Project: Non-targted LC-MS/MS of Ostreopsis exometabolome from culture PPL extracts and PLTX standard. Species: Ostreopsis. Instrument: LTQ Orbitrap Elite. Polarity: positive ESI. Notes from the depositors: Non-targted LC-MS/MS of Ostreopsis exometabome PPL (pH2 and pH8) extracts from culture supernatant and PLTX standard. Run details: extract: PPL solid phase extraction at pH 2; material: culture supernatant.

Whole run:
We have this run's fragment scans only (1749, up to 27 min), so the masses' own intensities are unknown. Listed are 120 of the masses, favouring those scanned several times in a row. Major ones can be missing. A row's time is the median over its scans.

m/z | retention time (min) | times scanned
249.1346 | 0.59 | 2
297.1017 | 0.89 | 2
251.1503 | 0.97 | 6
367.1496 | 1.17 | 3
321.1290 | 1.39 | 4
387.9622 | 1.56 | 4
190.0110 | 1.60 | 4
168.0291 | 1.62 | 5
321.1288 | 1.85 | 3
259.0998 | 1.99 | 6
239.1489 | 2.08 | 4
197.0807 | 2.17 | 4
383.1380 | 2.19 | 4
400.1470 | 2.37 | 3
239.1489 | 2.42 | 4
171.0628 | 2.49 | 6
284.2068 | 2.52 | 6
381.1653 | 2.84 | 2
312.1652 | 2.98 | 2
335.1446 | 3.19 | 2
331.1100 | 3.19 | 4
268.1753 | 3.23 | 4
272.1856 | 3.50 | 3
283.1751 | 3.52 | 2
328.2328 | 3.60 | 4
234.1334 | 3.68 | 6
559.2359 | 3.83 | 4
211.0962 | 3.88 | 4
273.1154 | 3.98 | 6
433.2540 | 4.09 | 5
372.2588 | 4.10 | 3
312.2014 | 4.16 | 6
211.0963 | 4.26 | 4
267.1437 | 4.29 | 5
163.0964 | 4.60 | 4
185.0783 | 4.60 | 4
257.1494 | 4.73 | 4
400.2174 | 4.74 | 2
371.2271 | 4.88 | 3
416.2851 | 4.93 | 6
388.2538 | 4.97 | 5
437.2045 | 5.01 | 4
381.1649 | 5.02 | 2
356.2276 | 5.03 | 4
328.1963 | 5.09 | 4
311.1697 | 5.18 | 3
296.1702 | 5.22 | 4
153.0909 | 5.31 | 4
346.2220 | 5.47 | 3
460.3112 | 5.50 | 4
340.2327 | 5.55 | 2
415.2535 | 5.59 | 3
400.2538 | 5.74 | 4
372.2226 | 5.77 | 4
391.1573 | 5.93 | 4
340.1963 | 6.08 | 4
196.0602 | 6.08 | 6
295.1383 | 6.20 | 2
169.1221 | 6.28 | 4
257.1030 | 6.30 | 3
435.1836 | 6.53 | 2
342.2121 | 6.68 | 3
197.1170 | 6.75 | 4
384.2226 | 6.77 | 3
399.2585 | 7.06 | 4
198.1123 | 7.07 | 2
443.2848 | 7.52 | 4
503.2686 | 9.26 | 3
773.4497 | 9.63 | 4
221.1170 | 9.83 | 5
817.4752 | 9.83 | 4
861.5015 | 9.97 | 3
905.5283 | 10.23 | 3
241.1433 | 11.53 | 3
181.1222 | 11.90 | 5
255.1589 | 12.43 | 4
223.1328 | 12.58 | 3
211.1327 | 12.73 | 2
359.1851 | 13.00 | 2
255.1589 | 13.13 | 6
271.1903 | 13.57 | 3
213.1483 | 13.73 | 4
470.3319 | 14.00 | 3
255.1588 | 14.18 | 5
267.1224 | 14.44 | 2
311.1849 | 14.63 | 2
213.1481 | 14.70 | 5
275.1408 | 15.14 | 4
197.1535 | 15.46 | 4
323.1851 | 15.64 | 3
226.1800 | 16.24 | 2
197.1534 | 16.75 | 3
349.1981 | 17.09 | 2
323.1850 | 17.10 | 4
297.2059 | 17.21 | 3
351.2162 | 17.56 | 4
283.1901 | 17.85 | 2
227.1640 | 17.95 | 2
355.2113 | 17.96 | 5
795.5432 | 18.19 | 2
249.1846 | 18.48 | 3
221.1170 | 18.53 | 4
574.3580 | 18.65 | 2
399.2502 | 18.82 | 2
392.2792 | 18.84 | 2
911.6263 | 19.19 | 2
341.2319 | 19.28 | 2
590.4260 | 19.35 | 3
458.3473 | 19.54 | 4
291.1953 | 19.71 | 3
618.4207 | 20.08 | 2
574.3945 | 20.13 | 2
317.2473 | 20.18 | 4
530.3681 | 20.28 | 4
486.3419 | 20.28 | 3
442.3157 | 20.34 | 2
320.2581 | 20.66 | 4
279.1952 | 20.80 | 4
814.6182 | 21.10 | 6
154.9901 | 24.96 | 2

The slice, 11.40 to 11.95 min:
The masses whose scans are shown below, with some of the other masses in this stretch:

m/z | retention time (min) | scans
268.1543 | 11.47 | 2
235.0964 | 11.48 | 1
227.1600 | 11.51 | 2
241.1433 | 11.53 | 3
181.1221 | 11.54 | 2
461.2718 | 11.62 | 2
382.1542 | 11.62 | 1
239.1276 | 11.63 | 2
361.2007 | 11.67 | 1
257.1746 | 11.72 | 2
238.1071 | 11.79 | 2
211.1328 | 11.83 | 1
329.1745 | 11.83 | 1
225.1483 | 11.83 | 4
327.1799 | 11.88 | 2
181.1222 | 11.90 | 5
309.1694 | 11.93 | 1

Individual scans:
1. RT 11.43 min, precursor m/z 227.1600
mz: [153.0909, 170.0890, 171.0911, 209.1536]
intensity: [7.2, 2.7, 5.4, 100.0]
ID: No confident match or formula.

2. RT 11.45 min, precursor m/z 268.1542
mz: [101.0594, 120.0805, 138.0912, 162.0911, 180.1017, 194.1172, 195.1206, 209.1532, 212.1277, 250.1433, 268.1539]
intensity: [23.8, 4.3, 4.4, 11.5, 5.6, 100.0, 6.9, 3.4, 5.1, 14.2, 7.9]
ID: Ion C14H22NO4+, likely [M+H]+ of C14H21NO4; structure open. Confidence 0.99.
Peak formulas, by exact mass:
101.0594: C5H9O2+
120.0805: C8H10N+
138.0912: C8H12NO+
162.0911: C10H12NO+
180.1017: C10H14NO2+ (loss of C4H8O2)
194.1172: C11H16NO2+ (loss of C3H6O2)
212.1277: C11H18NO3+ (loss of C3H4O)
250.1433: C14H20NO3+ (loss of H2O)
268.1539: precursor

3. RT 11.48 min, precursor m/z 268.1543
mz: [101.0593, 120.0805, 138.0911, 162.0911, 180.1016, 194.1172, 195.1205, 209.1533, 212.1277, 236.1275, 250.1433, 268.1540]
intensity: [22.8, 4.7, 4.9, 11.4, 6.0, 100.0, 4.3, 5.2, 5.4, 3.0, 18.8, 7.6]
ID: Ion C14H22NO4+, likely [M+H]+ of C14H21NO4; structure open. Confidence 0.99.
Peak formulas, by exact mass:
101.0593: C5H9O2+
120.0805: C8H10N+
138.0911: C8H12NO+
162.0911: C10H12NO+
180.1016: C10H14NO2+ (loss of C4H8O2)
194.1172: C11H16NO2+ (loss of C3H6O2)
209.1533: C13H21O2+ (loss of CHNO2)
212.1277: C11H18NO3+ (loss of C3H4O)
250.1433: C14H20NO3+ (loss of H2O)
268.1540: precursor

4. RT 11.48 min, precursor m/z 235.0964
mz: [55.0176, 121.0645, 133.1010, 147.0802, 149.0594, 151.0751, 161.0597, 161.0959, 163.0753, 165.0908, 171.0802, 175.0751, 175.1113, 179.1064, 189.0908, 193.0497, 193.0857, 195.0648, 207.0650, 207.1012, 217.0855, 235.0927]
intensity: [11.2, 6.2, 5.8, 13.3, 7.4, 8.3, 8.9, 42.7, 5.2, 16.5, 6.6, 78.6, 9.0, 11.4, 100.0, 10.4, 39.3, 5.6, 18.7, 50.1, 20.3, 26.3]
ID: Ion formula C13H15O4+; adduct and structure open. Confidence 1.00.
Peak formulas, by exact mass:
55.0176: C3H3O+
121.0645: C8H9O+
133.1010: C10H13+
147.0802: C10H11O+ (loss of C3H4O3)
149.0594: C9H9O2+ (loss of C4H6O2)
151.0751: C9H11O2+ (loss of C4H4O2)
161.0597: C10H9O2+ (loss of C3H6O2)
161.0959: C11H13O+ (loss of C2H2O3)
163.0753: C10H11O2+ (loss of C3H4O2)
165.0908: C10H13O2+ (loss of C3H2O2)
171.0802: C12H11O+ (loss of CH2O2 + H2O)
175.0751: C11H11O2+ (loss of C2H4O2)
179.1064: C11H15O2+ (loss of C2O2)
189.0908: C12H13O2+ (loss of CH2O2)
193.0497: C10H9O4+ (loss of C3H6)
193.0857: C11H13O3+ (loss of C2H2O)
195.0648: C10H11O4+ (loss of C3H4)
207.0650: C11H11O4+ (loss of C2H4)
207.1012: C12H15O3+ (loss of CO)
217.0855: C13H13O3+ (loss of H2O)

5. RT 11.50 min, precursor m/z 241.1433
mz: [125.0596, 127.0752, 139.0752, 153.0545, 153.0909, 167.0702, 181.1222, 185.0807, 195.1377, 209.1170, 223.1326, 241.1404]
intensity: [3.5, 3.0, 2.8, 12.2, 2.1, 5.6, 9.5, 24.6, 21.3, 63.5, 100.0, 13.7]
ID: Ion C13H21O4+, likely [M+H]+ of C13H20O4; structure open. Confidence 0.96.
Candidates for C13H20O4 [M+H]+, with the chance of each:
COC1=C(C(=O)CC(C)C)C(=O)C(O)C1(C)C: 0.09
methyl 2-hydroxy-4-oxo-6-pentylcyclohex-2-ene-1-carboxylate, CCCCCC1CC(=O)C=C(O)C1C(=O)OC: 0.04
something else: 0.87
Peak formulas, by exact mass:
153.0545: C8H9O3+ (loss of C5H12O)
167.0702: C9H11O3+ (loss of C4H10O)
181.1222: C11H17O2+ (loss of C2H4O2)
185.0807: C9H13O4+ (loss of C4H8)
195.1377: C12H19O2+ (loss of CH2O2)
209.1170: C12H17O3+ (loss of CH4O)
223.1326: C13H19O3+ (loss of H2O)
241.1404: precursor

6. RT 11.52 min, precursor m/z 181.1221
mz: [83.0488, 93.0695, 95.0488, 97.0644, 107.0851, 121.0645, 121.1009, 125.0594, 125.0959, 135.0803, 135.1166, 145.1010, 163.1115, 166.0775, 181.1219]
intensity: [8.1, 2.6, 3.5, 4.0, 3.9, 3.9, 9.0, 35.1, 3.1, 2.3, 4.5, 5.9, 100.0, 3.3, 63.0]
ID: Ion formula C11H17O2+; adduct and structure open. Possibly formed in the source. Confidence 1.00.
Peak formulas, by exact mass:
83.0488: C5H7O+ (loss of C6H10O)
121.1009: C9H13+ (loss of C2H4O2)
125.0594: C7H9O2+ (loss of C4H8)
135.1166: C10H15+ (loss of CH2O2)
145.1010: C11H13+ (loss of 2 H2O)
163.1115: C11H15O+ (loss of H2O)
181.1219: precursor

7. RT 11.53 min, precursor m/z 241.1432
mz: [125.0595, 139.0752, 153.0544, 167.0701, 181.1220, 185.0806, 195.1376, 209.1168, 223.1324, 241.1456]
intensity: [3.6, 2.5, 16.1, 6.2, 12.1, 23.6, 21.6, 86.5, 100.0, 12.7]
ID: Ion C13H21O4+, likely [M+H]+ of C13H20O4; structure open. Confidence 0.96.
Candidates for C13H20O4 [M+H]+, with the chance of each:
COC1=C(C(=O)CC(C)C)C(=O)C(O)C1(C)C: 0.09
methyl 2-hydroxy-4-oxo-6-pentylcyclohex-2-ene-1-carboxylate, CCCCCC1CC(=O)C=C(O)C1C(=O)OC: 0.04
something else: 0.87
Peak formulas, by exact mass:
153.0544: C8H9O3+ (loss of C5H12O)
167.0701: C9H11O3+ (loss of C4H10O)
181.1220: C11H17O2+ (loss of C2H4O2)
185.0806: C9H13O4+ (loss of C4H8)
195.1376: C12H19O2+ (loss of CH2O2)
209.1168: C12H17O3+ (loss of CH4O)
223.1324: C13H19O3+ (loss of H2O)
241.1456: precursor

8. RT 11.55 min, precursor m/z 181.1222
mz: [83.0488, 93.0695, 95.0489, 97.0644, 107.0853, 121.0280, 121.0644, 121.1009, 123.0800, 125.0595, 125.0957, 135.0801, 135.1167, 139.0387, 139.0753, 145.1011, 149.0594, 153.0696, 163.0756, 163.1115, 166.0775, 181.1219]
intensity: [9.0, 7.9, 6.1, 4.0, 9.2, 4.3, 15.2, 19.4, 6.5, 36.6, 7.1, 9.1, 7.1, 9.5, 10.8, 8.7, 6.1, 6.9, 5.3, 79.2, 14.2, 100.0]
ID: Ion formula C11H17O2+; adduct and structure open. Possibly formed in the source. Confidence 1.00.
Peak formulas, by exact mass:
83.0488: C5H7O+ (loss of C6H10O)
93.0695: C7H9+ (loss of C4H8O2)
95.0489: C6H7O+ (loss of C5H10O)
97.0644: C6H9O+ (loss of C5H8O)
107.0853: C8H11+ (loss of C3H6O2)
121.0644: C8H9O+ (loss of C3H8O)
121.1009: C9H13+ (loss of C2H4O2)
123.0800: C8H11O+ (loss of C3H6O)
125.0595: C7H9O2+ (loss of C4H8)
125.0957: C8H13O+ (loss of C3H4O)
135.0801: C9H11O+ (loss of C2H6O)
135.1167: C10H15+ (loss of CH2O2)
139.0753: C8H11O2+ (loss of C3H6)
145.1011: C11H13+ (loss of 2 H2O)
163.1115: C11H15O+ (loss of H2O)
181.1219: precursor

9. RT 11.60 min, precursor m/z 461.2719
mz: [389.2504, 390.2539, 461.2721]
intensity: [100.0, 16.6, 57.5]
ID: Ion C21H42NaO9+, likely [M+Na]+ of C21H42O9; structure open. Confidence 0.78.
Candidates for C21H42O9 [M+Na]+, with the chance of each:
CC(O)COC(C)COC(C)COC(C)COC(C)COC(C)COCCC(=O)O: 0.24
CC(O)COC(C)COC(C)COC(C)COC(C)COC(C)COC(C)C(=O)O (in silico): 0.11
something else: 0.65
Peak formulas, by exact mass:
389.2504: C18H38NaO7+ (loss of C3H4O2)
461.2721: precursor

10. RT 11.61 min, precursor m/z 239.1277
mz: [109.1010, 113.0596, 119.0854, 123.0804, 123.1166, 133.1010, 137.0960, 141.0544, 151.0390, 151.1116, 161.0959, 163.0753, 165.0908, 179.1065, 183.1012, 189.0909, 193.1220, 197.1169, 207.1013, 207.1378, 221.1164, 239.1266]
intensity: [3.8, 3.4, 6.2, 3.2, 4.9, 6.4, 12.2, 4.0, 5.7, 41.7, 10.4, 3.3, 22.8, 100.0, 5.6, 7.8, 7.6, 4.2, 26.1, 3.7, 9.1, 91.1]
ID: Ion C13H19O4+, likely [M+H]+ of C13H18O4; structure open. Confidence 0.92.
Peak formulas, by exact mass:
119.0854: C9H11+
123.1166: C9H15+
133.1010: C10H13+
137.0960: C9H13O+
151.0390: C8H7O3+ (loss of C5H12O)
151.1116: C10H15O+ (loss of C3H4O3)
161.0959: C11H13O+ (loss of C2H6O3)
165.0908: C10H13O2+ (loss of C3H6O2)
179.1065: C11H15O2+ (loss of C2H4O2)
183.1012: C10H15O3+ (loss of C3H4O)
189.0909: C12H13O2+
193.1220: C12H17O2+ (loss of CH2O2)
197.1169: C11H17O3+ (loss of C2H2O)
207.1013: C12H15O3+ (loss of CH4O)
221.1164: C13H17O3+ (loss of H2O)
239.1266: precursor

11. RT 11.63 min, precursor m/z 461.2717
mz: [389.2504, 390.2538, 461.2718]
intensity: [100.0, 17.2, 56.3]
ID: Ion C21H42NaO9+, likely [M+Na]+ of C21H42O9; structure open. Confidence 0.78.
Candidates for C21H42O9 [M+Na]+, with the chance of each:
CC(O)COC(C)COC(C)COC(C)COC(C)COC(C)COCCC(=O)O: 0.24
CC(O)COC(C)COC(C)COC(C)COC(C)COC(C)COC(C)C(=O)O (in silico): 0.11
something else: 0.65
Peak formulas, by exact mass:
389.2504: C18H38NaO7+ (loss of C3H4O2)
461.2718: precursor

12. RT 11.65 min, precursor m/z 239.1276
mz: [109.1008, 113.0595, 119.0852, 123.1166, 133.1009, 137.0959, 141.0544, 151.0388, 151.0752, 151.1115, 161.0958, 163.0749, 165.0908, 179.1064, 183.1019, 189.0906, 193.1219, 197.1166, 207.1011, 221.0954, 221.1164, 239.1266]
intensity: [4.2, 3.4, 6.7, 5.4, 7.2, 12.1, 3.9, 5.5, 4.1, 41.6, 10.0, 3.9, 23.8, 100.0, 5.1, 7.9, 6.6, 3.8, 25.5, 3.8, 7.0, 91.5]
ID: Ion formula C13H19O4+; adduct and structure open. Confidence 0.99.
Peak formulas, by exact mass:
109.1008: C8H13+
119.0852: C9H11+
123.1166: C9H15+
133.1009: C10H13+
137.0959: C9H13O+
151.0388: C8H7O3+ (loss of C5H12O)
151.0752: C9H11O2+ (loss of C4H8O2)
151.1115: C10H15O+ (loss of C3H4O3)
161.0958: C11H13O+ (loss of C2H6O3)
165.0908: C10H13O2+ (loss of C3H6O2)
179.1064: C11H15O2+ (loss of C2H4O2)
183.1019: C10H15O3+ (loss of C3H4O)
189.0906: C12H13O2+
193.1219: C12H17O2+ (loss of CH2O2)
207.1011: C12H15O3+ (loss of CH4O)
221.1164: C13H17O3+ (loss of H2O)
239.1266: precursor

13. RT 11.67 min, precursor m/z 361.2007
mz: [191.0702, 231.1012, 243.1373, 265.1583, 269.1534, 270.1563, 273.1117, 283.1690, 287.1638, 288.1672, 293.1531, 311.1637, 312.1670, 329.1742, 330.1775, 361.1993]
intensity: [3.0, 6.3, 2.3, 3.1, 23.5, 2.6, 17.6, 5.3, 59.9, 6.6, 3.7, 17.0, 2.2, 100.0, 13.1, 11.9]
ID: Ion C21H29O5+, likely [M+H]+ of C21H28O5; structure open. Confidence 0.96.
Peak formulas, by exact mass:
231.1012: C14H15O3+
269.1534: C18H21O2+ (loss of C3H8O3)
273.1117: C16H17O4+ (loss of C5H12O)
283.1690: C19H23O2+ (loss of C2H6O3)
287.1638: C18H23O3+ (loss of C3H6O2)
311.1637: C20H23O3+
329.1742: C20H25O4+ (loss of CH4O)
361.1993: precursor

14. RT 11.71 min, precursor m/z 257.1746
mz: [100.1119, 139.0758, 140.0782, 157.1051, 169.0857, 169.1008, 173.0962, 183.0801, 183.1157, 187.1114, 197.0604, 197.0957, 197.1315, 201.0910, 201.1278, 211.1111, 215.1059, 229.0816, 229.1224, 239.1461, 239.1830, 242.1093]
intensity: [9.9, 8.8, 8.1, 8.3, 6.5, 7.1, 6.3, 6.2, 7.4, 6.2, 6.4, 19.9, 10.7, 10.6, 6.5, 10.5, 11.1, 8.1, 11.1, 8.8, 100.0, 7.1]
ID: Tentative composition C14H25O4+. Another ion of the same compound would help confirm this.

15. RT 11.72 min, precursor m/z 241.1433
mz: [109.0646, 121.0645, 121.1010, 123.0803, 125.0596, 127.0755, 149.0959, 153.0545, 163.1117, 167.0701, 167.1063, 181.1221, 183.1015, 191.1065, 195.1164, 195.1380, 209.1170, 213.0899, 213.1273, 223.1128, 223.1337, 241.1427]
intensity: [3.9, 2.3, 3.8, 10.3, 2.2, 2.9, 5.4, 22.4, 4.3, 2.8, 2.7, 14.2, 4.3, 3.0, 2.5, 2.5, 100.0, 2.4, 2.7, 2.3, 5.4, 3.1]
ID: Ion C13H21O4+, likely [M+H]+ of C13H20O4; structure open. Confidence 0.97.
Peak formulas, by exact mass:
123.0803: C8H11O+
149.0959: C10H13O+ (loss of C3H8O3)
153.0545: C8H9O3+ (loss of C5H12O)
163.1117: C11H15O+ (loss of C2H6O3)
181.1221: C11H17O2+ (loss of C2H4O2)
183.1015: C10H15O3+ (loss of C3H6O)
209.1170: C12H17O3+ (loss of CH4O)
241.1427: precursor

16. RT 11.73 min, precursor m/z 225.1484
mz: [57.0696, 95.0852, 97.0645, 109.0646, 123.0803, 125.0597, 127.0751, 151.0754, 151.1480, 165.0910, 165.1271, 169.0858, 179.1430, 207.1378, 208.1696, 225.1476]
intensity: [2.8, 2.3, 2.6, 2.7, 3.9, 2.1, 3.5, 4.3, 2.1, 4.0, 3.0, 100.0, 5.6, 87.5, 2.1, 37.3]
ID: Ion C13H21O3+, likely [M+H]+ of C13H20O3; structure open. Confidence 0.99.
Peak formulas, by exact mass:
151.0754: C9H11O2+ (loss of C4H10O)
165.0910: C10H13O2+ (loss of C3H8O)
169.0858: C9H13O3+ (loss of C4H8)
179.1430: C12H19O+ (loss of CH2O2)
207.1378: C13H19O2+ (loss of H2O)
225.1476: precursor

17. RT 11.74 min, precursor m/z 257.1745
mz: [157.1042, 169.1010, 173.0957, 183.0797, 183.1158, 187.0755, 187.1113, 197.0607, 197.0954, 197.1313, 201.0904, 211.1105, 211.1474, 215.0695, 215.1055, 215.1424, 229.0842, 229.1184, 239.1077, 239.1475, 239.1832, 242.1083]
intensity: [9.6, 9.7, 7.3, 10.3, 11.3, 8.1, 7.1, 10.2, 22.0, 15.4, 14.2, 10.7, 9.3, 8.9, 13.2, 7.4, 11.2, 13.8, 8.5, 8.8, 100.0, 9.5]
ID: Tentative composition C14H25O4+. Another ion of the same compound would help confirm this.

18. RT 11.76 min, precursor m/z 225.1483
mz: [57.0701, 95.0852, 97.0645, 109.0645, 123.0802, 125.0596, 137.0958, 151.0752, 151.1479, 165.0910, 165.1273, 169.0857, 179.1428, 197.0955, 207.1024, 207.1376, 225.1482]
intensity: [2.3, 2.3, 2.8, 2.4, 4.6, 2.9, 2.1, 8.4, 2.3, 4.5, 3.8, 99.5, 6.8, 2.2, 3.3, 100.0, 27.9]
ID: Ion C13H21O3+, likely [M+H]+ of C13H20O3; structure open. Confidence 0.99.
Peak formulas, by exact mass:
123.0802: C8H11O+
151.0752: C9H11O2+ (loss of C4H10O)
165.0910: C10H13O2+ (loss of C3H8O)
169.0857: C9H13O3+ (loss of C4H8)
179.1428: C12H19O+ (loss of CH2O2)
207.1376: C13H19O2+ (loss of H2O)
225.1482: precursor

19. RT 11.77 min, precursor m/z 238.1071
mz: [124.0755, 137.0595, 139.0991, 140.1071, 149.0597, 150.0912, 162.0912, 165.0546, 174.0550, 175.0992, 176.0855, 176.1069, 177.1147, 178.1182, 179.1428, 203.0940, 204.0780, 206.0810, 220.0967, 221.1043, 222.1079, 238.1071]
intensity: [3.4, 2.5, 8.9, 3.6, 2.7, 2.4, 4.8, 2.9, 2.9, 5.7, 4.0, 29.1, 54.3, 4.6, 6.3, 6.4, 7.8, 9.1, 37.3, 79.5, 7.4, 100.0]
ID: Ion C12H16NO4+, likely [M+H]+ of C12H15NO4; structure open. Confidence 0.81.
Peak formulas, by exact mass:
124.0755: C7H10NO+
140.1071: C8H14NO+ (loss of C4H2O3)
162.0912: C10H12NO+ (loss of C2H4O3)
176.1069: C11H14NO+ (loss of CH2O3)
177.1147: C11H15NO+•
206.0810: C11H12NO3+ (loss of CH4O)
220.0967: C12H14NO3+ (loss of H2O)
221.1043: C12H15NO3+•
238.1071: precursor

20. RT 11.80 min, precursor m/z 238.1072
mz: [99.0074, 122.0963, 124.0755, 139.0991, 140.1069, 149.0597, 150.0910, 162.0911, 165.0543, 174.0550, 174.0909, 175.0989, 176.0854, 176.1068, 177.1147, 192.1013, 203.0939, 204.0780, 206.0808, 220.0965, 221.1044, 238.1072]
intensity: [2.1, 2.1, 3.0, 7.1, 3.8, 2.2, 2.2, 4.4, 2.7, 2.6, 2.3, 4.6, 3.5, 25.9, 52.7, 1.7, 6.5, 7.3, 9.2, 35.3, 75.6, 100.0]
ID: Ion C12H16NO4+, likely [M+H]+ of C12H15NO4; structure open. Confidence 0.82.
Peak formulas, by exact mass:
140.1069: C8H14NO+ (loss of C4H2O3)
162.0911: C10H12NO+ (loss of C2H4O3)
176.1068: C11H14NO+ (loss of CH2O3)
177.1147: C11H15NO+•
206.0808: C11H12NO3+ (loss of CH4O)
220.0965: C12H14NO3+ (loss of H2O)
221.1044: C12H15NO3+•
238.1072: precursor

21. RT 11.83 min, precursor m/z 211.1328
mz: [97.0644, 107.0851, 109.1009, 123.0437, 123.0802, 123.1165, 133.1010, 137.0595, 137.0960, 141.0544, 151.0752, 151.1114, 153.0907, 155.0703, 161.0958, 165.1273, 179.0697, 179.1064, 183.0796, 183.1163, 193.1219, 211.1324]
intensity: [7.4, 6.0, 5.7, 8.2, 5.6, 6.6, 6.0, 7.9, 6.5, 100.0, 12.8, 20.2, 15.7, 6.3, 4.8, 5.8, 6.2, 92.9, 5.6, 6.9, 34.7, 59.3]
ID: Ion formula C12H19O3+; adduct and structure open. Confidence 1.00.
Peak formulas, by exact mass:
97.0644: C6H9O+
107.0851: C8H11+
109.1009: C8H13+
123.0437: C7H7O2+ (loss of C5H12O)
123.0802: C8H11O+ (loss of C4H8O2)
123.1165: C9H15+ (loss of C3H4O3)
133.1010: C10H13+ (loss of C2H6O3)
137.0595: C8H9O2+ (loss of C4H10O)
137.0960: C9H13O+ (loss of C3H6O2)
141.0544: C7H9O3+ (loss of C5H10)
151.0752: C9H11O2+ (loss of C3H8O)
151.1114: C10H15O+ (loss of C2H4O2)
153.0907: C9H13O2+ (loss of C3H6O)
155.0703: C8H11O3+ (loss of C4H8)
161.0958: C11H13O+
165.1273: C11H17O+ (loss of CH2O2)
179.1064: C11H15O2+ (loss of CH4O)
193.1219: C12H17O2+ (loss of H2O)
211.1324: precursor

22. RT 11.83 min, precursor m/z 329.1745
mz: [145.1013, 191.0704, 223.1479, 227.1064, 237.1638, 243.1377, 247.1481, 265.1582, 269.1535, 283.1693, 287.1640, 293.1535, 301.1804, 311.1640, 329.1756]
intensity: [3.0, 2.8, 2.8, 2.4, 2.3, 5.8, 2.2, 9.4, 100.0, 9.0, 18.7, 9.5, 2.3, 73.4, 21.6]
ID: Ion formula C20H25O4+; adduct and structure open. Confidence 1.00.
Peak formulas, by exact mass:
243.1377: C16H19O2+ (loss of C4H6O2)
265.1582: C19H21O+ (loss of CH2O2 + H2O)
269.1535: C18H21O2+ (loss of C2H4O2)
283.1693: C19H23O2+ (loss of CH2O2)
287.1640: C18H23O3+ (loss of C2H2O)
293.1535: C20H21O2+ (loss of 2 H2O)
311.1640: C20H23O3+ (loss of H2O)
329.1756: precursor

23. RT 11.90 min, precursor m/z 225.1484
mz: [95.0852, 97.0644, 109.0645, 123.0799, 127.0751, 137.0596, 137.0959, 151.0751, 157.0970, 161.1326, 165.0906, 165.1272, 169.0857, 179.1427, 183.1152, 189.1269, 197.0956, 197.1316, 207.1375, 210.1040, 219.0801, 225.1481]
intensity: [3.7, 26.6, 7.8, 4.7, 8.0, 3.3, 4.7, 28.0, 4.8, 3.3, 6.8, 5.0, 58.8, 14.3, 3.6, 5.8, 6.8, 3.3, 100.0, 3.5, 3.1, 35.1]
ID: Ion C13H21O3+, likely [M+H]+ of C13H20O3; structure open. Confidence 0.95.
Peak formulas, by exact mass:
97.0644: C6H9O+
109.0645: C7H9O+
123.0799: C8H11O+
127.0751: C7H11O2+ (loss of C6H10O)
137.0959: C9H13O+ (loss of C4H8O2)
151.0751: C9H11O2+ (loss of C4H10O)
165.0906: C10H13O2+ (loss of C3H8O)
165.1272: C11H17O+ (loss of C2H4O2)
169.0857: C9H13O3+ (loss of C4H8)
179.1427: C12H19O+ (loss of CH2O2)
189.1269: C13H17O+ (loss of 2 H2O)
207.1375: C13H19O2+ (loss of H2O)
225.1481: precursor

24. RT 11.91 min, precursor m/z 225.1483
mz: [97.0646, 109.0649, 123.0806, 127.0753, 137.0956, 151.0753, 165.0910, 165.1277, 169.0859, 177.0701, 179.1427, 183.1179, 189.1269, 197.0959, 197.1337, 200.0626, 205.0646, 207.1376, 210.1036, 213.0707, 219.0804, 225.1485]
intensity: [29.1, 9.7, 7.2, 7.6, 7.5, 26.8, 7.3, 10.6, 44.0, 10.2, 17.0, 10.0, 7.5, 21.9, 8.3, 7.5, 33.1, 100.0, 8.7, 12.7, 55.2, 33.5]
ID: Ion C13H21O3+, likely [M+H]+ of C13H20O3; structure open. Confidence 0.78.
Peak formulas, by exact mass:
97.0646: C6H9O+
109.0649: C7H9O+
123.0806: C8H11O+
127.0753: C7H11O2+ (loss of C6H10O)
137.0956: C9H13O+ (loss of C4H8O2)
151.0753: C9H11O2+ (loss of C4H10O)
165.0910: C10H13O2+ (loss of C3H8O)
165.1277: C11H17O+ (loss of C2H4O2)
169.0859: C9H13O3+ (loss of C4H8)
179.1427: C12H19O+ (loss of CH2O2)
189.1269: C13H17O+ (loss of 2 H2O)
207.1376: C13H19O2+ (loss of H2O)
225.1485: precursor

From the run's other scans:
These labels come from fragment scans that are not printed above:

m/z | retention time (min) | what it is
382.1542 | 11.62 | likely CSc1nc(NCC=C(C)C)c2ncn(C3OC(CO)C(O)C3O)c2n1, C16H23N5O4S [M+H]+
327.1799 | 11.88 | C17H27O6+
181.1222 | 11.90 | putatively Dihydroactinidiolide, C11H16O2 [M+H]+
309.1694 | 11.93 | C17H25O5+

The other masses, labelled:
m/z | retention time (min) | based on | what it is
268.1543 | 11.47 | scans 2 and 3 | probably C14H21NO4 [M+H]+
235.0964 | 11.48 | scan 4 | C13H15O4+
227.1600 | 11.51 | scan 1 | unlabelled
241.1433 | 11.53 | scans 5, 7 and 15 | probably C13H20O4 [M+H]+
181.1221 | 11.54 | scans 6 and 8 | C11H17O2+
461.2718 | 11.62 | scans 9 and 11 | probably C21H42O9 [M+Na]+
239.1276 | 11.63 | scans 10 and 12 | probably C13H18O4 [M+H]+
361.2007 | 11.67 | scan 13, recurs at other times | probably C21H28O5 [M+H]+ (perhaps background, or a peak's tail)
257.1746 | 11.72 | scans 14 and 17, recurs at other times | tentatively C14H25O4+ (perhaps background, or a peak's tail)
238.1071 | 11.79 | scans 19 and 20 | probably C12H15NO4 [M+H]+
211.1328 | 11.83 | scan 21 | C12H19O3+
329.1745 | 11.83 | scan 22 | C20H25O4+
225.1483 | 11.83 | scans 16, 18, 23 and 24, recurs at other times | probably C13H20O3 [M+H]+ (perhaps background, or a peak's tail)